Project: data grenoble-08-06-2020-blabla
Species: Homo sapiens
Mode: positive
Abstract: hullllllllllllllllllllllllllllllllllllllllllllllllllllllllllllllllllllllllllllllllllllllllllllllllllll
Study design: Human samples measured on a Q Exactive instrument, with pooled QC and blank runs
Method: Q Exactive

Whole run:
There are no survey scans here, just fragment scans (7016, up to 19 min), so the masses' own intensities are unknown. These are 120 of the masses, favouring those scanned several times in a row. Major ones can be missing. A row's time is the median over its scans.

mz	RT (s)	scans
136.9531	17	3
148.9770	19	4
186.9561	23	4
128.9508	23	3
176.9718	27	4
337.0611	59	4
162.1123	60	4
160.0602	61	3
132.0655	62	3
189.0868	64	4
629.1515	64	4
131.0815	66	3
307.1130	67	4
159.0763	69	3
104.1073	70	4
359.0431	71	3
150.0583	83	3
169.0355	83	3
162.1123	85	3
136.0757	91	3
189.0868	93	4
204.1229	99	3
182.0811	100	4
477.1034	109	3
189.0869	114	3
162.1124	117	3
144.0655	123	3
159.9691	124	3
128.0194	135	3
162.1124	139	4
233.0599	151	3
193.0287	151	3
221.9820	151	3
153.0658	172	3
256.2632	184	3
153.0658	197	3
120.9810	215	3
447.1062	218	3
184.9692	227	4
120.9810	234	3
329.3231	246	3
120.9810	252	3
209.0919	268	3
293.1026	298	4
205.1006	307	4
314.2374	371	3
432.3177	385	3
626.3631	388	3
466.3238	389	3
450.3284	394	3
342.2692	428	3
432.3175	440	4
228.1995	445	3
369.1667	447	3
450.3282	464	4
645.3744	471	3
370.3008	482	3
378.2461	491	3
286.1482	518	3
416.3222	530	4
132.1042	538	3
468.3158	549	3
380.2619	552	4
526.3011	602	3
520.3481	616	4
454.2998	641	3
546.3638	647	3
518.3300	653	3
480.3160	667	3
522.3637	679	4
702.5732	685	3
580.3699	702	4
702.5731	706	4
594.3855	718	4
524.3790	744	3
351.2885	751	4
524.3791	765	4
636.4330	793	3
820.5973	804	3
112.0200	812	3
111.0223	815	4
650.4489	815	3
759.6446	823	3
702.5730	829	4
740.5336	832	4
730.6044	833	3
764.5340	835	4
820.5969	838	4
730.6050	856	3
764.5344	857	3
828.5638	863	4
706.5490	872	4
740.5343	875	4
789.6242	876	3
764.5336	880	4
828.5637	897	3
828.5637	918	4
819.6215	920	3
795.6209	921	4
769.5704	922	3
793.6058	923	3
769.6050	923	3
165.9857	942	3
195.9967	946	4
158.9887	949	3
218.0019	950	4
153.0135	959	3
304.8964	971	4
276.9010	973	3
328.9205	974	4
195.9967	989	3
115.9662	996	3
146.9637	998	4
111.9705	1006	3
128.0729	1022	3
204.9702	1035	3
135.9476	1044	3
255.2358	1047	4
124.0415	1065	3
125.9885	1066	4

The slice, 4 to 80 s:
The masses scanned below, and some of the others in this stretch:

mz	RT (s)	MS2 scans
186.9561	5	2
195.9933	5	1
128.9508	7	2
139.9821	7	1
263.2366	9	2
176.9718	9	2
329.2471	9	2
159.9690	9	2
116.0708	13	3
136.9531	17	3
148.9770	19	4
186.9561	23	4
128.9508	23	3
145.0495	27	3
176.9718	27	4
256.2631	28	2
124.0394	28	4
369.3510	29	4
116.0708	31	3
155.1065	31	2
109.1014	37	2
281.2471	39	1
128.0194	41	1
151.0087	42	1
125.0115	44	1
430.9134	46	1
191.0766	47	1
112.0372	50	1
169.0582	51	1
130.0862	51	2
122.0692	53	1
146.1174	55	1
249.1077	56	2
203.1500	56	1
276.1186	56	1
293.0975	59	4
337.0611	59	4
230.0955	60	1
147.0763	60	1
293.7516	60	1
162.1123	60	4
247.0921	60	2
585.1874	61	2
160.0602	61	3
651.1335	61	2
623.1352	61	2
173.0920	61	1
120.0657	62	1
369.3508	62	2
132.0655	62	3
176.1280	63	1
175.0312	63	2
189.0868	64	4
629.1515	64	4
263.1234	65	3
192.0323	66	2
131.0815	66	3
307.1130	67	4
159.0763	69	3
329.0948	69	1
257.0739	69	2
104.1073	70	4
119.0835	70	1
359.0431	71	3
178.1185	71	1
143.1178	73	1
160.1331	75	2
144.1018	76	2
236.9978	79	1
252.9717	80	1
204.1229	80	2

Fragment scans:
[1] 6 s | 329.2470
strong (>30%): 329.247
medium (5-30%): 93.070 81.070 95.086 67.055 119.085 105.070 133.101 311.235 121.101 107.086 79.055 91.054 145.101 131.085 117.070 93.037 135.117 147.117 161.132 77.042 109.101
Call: The ion is C22H33O2+.

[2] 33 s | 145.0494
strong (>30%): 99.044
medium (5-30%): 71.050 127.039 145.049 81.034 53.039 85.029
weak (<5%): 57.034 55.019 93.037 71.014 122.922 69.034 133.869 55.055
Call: The ion is C6H9O4+.

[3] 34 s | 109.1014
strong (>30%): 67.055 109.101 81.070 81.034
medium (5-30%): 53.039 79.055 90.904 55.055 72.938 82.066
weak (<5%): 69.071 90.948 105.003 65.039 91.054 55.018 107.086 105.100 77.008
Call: The ion is C8H13+.

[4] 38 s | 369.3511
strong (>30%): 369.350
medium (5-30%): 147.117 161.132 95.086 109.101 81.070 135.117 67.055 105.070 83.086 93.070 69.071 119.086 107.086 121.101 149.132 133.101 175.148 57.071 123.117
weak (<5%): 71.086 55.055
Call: The ion is C27H45+. Class: Steroids and steroid derivatives.
Candidates, with the chance of each: 18% Cholestan-3-One, CC(C)CCCC(C)C1CCC2C3CCC4CC(=O)CCC4(C)C3CCC12C as [M+H-H2O]+; 7% 5-beta-cholestan-3-beta,6-beta-diol, CC(C)CCCC(C)C1CCC2C3CC(O)C4CC(O)CCC4(C)C3CCC12C as [M+H-2H2O]+; 6% 5beta-cholestane-3alpha,7alpha-diol, CC(C)CCCC(C)C1CCC2C3C(O)CC4CC(O)CCC4(C)C3CCC12C as [M+H-2H2O]+; 6% 5alpha-Hydroxycholesterol, CC(C)CCCC(C)C1CCC2C3CCC4(O)CC(O)CCC4(C)C3CCC12C as [M+H-2H2O]+; 5% CC(C)CCCC(C)C1CCC2C3CCC4CC(O)CC(O)C4(C)C3CCC12C as [M+H-2H2O]+; 58% not listed

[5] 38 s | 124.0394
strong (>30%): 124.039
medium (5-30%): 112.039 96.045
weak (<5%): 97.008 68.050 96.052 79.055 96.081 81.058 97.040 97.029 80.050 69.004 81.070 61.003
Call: The ion is C6H6NO2+.
Candidates for C6H5NO2 [M+H]+, with the chance of each: 7% 5-hydroxypyridine-2-carbaldehyde, O=Cc1ccc(O)cn1; 4% 3-hydroxypyridine-2-carbaldehyde, O=Cc1ncccc1O; 4% 4-oxo-1H-pyridine-2-carbaldehyde, O=Cc1cc(=O)cc[nH]1; 4% [1,3]dioxolo[4,5-b]pyridine, c1cnc2c(c1)OCO2; 81% not listed

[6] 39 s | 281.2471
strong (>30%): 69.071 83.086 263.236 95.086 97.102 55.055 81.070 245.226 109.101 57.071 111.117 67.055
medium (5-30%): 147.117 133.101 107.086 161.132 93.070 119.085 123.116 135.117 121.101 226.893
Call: The ion is C18H33O2+. Class: Fatty Acyls.

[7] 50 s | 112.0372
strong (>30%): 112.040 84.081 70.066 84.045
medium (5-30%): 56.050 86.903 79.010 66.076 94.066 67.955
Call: Unknown.

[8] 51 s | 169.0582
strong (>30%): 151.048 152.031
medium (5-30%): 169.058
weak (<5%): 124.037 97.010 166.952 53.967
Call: Glutamine, NC(=O)CCC(N)C(=O)O; C5H10N2O3, [M+Na]+. No standard was run. Class: Carboxylic acids and derivatives.
Candidates for C5H10N2O3 [M+Na]+, with the chance of each: 94% Glutamine, NC(=O)CCC(N)C(=O)O; 6% not listed

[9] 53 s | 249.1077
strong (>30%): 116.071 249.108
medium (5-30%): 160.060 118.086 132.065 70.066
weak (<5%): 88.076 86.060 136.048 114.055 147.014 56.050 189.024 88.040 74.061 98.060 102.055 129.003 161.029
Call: Likely formula C9H16N2O6 ([M+H]+, ion C9H17N2O6+). Class: Carboxylic acids and derivatives.
Candidates for C9H16N2O6 [M+H]+, with the chance of each: 49% 2-[2-[bis(carboxymethyl)amino]ethyl-methylamino]acetic acid, CN(CCN(CC(=O)O)CC(=O)O)CC(=O)O; 6% CC(NCCN(CC(=O)O)CC(=O)O)C(=O)O (in silico); 45% not listed

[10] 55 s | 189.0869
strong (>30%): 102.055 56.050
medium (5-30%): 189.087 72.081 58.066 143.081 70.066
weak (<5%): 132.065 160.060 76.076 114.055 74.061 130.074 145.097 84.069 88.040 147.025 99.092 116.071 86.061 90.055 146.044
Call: The ion is C7H13N2O4+. Class: Carboxylic acids and derivatives. Possibly formed in the source.

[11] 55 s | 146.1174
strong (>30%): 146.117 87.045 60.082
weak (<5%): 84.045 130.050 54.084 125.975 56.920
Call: The ion is C7H16NO2+.

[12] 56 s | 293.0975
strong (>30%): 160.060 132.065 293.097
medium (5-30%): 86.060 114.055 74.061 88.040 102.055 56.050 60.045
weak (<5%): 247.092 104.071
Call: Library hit: EDTA; C10H16N2O8; [M+H]+; O=C(O)CN(CCN(CC(=O)O)CC(=O)O)CC(=O)O. Belongs to Organic acids and derivatives / Carboxylic acids and derivatives.

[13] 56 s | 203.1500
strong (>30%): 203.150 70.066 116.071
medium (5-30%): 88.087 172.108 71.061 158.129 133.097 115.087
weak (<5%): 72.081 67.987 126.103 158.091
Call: Neutral formula C8H18N4O2 ([M+H]+); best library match Symmetric dimethylarginine, SMILES C(N)(CCCNC(=NC)NC)C(=O)O. Ambiguous: N,N-dimethylarginine (CN(C)C(=N)NCCCC(N)C(=O)O) fits too. Compound class: Carboxylic acids and derivatives.

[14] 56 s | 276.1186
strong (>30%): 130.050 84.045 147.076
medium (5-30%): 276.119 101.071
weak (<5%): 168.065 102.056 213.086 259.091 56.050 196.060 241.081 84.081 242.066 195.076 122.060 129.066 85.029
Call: [M+H]+, C10H17N3O6, N=C(O)CCC(N=C(O)CCC(N)C(=O)O)C(=O)O, gamma-Glutamylglutamine [level 2] The spectrum does not separate it from Glu-Gln (NC(=O)CCC(NC(=O)C(N)CCC(=O)O)C(=O)O). Compound class: Organic acids and derivatives > Carboxylic acids and derivatives.

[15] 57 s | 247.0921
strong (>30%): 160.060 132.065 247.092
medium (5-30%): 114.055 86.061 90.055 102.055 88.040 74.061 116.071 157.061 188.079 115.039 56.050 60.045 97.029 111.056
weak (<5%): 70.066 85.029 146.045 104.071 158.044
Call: The ion is C9H15N2O6+. Class: Carboxylic acids and derivatives.
Candidates, with the chance of each: 17% O=C(O)CN(CO)CCN(CC(=O)O)CC(=O)O as [M+H-H2O]+; 6% C=[N+](CCN(CC(=O)O)CC(=O)O)CC(=O)O as [M]+; 77% not listed

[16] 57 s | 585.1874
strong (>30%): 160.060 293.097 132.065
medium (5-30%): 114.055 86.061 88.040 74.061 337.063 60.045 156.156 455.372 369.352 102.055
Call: The ion is C20H33N4O16+. Class: Carboxylic acids and derivatives.

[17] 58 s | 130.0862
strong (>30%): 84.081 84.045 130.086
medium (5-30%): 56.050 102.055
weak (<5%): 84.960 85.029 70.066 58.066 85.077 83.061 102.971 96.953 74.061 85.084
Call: The ion is C6H12NO2+. Class: Carboxylic acids and derivatives.

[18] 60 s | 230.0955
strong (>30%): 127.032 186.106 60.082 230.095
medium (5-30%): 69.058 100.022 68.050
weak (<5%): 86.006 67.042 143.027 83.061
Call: Neutral formula C9H15N3O2S ([M+H]+); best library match Ergothioneine, SMILES C[N+](C)(C)C(Cc1c[nH]c(=S)[nH]1)C(=O)[O-]. Belongs to Carboxylic acids and derivatives.

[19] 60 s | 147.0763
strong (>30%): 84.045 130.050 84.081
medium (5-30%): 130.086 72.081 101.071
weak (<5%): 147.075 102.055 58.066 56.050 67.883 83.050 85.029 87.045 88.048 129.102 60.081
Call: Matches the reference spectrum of Glutamine. Formula C5H10N2O3, ion [M+H]+, structure N=C(O)CCC(N)C(=O)O. Belongs to Organic acids and derivatives / Carboxylic acids and derivatives.

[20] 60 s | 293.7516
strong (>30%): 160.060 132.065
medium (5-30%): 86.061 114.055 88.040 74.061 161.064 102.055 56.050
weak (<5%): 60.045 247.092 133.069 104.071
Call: Low-mass fragments fit 88.040 C3H6NO2+, 86.061 C4H8NO+, 74.061 C3H8NO+.

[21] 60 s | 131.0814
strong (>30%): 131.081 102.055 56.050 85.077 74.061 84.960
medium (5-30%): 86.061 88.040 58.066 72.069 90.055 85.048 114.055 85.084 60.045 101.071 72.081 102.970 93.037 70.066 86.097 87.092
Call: The ion is C5H11N2O2+. Class: Carboxylic acids and derivatives.

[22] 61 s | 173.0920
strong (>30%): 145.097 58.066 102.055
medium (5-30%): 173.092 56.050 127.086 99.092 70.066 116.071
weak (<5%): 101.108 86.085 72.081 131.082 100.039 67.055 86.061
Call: Likely formula C7H12N2O3 ([M+H]+, ion C7H13N2O3+). Class: Carboxylic acids and derivatives.
Candidates for C7H12N2O3 [M+H]+, with the chance of each: 10% 2-(4-methyl-3-oxopiperazin-1-yl)acetic acid, CN1CCN(CC(=O)O)CC1=O; 7% 2-(4-methyl-2-oxopiperazin-1-yl)acetic acid, CN1CCN(CC(=O)O)C(=O)C1; 7% 1,4-dimethyl-5-oxopiperazine-2-carboxylic acid, CN1CC(C(=O)O)N(C)CC1=O; 76% not listed

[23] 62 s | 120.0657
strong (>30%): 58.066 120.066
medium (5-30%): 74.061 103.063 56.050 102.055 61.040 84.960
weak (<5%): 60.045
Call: The ion is C4H10NO3+. Class: Carboxylic acids and derivatives.
Candidates for C4H9NO3 [M+H]+, with the chance of each: 7% 2-hydroxy-N,N-dimethyl-2-oxoethanamine oxide, C[N+](C)([O-])CC(=O)O (in silico); 4% 2-[hydroxy(methyl)amino]propanoic acid, CC(C(=O)O)N(C)O (in silico); 89% not listed

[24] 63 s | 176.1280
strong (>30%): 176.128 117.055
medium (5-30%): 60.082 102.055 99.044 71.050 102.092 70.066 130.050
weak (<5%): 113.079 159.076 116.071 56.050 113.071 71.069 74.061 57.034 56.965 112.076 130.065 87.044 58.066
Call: The ion is C8H18NO3+.

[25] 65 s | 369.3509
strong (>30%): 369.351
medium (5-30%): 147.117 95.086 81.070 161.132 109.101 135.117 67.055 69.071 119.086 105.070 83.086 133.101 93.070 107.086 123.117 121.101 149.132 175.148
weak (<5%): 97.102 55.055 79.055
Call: The ion is C27H45+. Class: Steroids and steroid derivatives.
Candidates, with the chance of each: 18% Cholestan-3-One, CC(C)CCCC(C)C1CCC2C3CCC4CC(=O)CCC4(C)C3CCC12C as [M+H-H2O]+; 7% 5-beta-cholestan-3-beta,6-beta-diol, CC(C)CCCC(C)C1CCC2C3CC(O)C4CC(O)CCC4(C)C3CCC12C as [M+H-2H2O]+; 6% 5beta-cholestane-3alpha,7alpha-diol, CC(C)CCCC(C)C1CCC2C3C(O)CC4CC(O)CCC4(C)C3CCC12C as [M+H-2H2O]+; 6% 5alpha-Hydroxycholesterol, CC(C)CCCC(C)C1CCC2C3CCC4(O)CC(O)CCC4(C)C3CCC12C as [M+H-2H2O]+; 5% CC(C)CCCC(C)C1CCC2C3CCC4CC(O)CC(O)C4(C)C3CCC12C as [M+H-2H2O]+; 58% not listed

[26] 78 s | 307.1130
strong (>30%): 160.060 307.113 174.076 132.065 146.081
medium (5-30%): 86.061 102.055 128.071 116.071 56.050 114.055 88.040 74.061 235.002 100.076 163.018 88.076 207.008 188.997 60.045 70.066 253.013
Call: Likely formula C11H18N2O8 ([M+H]+, ion C11H19N2O8+). Class: Carboxylic acids and derivatives.
Candidates for C11H18N2O8 [M+H]+, with the chance of each: 14% CC(C(=O)O)N(CCN(CC(=O)O)CC(=O)O)CC(=O)O; 4% COC(=O)CN(CCN(CC(=O)O)CC(=O)O)CC(=O)O (in silico); 3% CC(CN(CC(=O)O)CC(=O)O)N(CC(=O)O)CC(=O)O; 79% not listed

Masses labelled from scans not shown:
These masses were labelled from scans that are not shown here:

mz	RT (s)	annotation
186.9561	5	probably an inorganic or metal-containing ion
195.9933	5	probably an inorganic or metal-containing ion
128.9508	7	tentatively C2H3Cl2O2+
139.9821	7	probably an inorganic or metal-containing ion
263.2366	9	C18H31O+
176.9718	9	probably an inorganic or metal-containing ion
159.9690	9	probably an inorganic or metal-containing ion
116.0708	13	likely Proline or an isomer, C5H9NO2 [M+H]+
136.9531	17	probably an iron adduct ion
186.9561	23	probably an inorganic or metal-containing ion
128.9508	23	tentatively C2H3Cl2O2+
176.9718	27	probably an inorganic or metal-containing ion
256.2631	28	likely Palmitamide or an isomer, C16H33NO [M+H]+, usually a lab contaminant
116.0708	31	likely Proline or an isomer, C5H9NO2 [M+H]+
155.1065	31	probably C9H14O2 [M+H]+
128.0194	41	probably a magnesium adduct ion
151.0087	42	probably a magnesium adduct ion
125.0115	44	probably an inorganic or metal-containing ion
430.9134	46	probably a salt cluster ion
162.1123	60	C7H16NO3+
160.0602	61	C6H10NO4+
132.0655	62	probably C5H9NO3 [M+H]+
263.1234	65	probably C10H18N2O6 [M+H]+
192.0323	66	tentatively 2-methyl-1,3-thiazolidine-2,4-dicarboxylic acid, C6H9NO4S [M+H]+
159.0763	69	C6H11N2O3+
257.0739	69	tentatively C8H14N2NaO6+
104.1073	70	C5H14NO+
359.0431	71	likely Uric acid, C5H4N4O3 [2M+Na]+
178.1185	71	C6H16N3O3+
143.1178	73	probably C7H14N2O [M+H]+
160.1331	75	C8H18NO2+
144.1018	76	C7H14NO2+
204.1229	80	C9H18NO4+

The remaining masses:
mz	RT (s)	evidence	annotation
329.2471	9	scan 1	C22H33O2+
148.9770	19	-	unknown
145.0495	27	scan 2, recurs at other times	C6H9O4+ (perhaps background, or a peak's tail)
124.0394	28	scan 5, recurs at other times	C6H6NO2+ (perhaps background, or a peak's tail)
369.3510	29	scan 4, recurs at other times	C27H45+ (perhaps background, or a peak's tail)
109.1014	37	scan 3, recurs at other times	C8H13+ (perhaps background, or a peak's tail)
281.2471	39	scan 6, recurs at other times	C18H33O2+ (perhaps background, or a peak's tail)
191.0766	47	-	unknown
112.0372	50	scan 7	unknown
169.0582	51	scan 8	Glutamine, C5H10N2O3 [M+Na]+
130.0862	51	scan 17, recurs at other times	C6H12NO2+ (perhaps background, or a peak's tail)
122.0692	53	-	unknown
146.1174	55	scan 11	C7H16NO2+
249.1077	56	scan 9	probably C9H16N2O6 [M+H]+
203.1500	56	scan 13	putatively Symmetric dimethylarginine or an isomer, C8H18N4O2 [M+H]+
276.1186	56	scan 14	putatively gamma-Glutamylglutamine or an isomer, C10H17N3O6 [M+H]+
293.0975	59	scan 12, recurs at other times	putatively EDTA, C10H16N2O8 [M+H]+, usually a lab contaminant (perhaps background, or a peak's tail)
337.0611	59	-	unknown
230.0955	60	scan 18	putatively Ergothioneine, C9H15N3O2S [M+H]+
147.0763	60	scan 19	putatively Glutamine, C5H10N2O3 [M+H]+
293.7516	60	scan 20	unknown
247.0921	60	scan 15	C9H15N2O6+
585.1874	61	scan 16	C20H33N4O16+
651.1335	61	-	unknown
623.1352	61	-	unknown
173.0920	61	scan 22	probably C7H12N2O3 [M+H]+
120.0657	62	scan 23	C4H10NO3+
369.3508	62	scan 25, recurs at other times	C27H45+ (perhaps background, or a peak's tail)
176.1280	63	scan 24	C8H18NO3+
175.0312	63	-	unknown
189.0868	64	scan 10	C7H13N2O4+
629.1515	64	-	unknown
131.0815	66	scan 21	C5H11N2O2+
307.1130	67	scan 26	probably C11H18N2O8 [M+H]+
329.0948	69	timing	probably [M+Na]+ of the molecule that gives 307.1130 (C11H18N2O8)
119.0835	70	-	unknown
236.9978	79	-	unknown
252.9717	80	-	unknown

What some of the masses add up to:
- At 67 s, 2 masses probably come from one molecule, C11H18N2O8: 307.1130 [M+H]+ and 329.0948 [M+Na]+.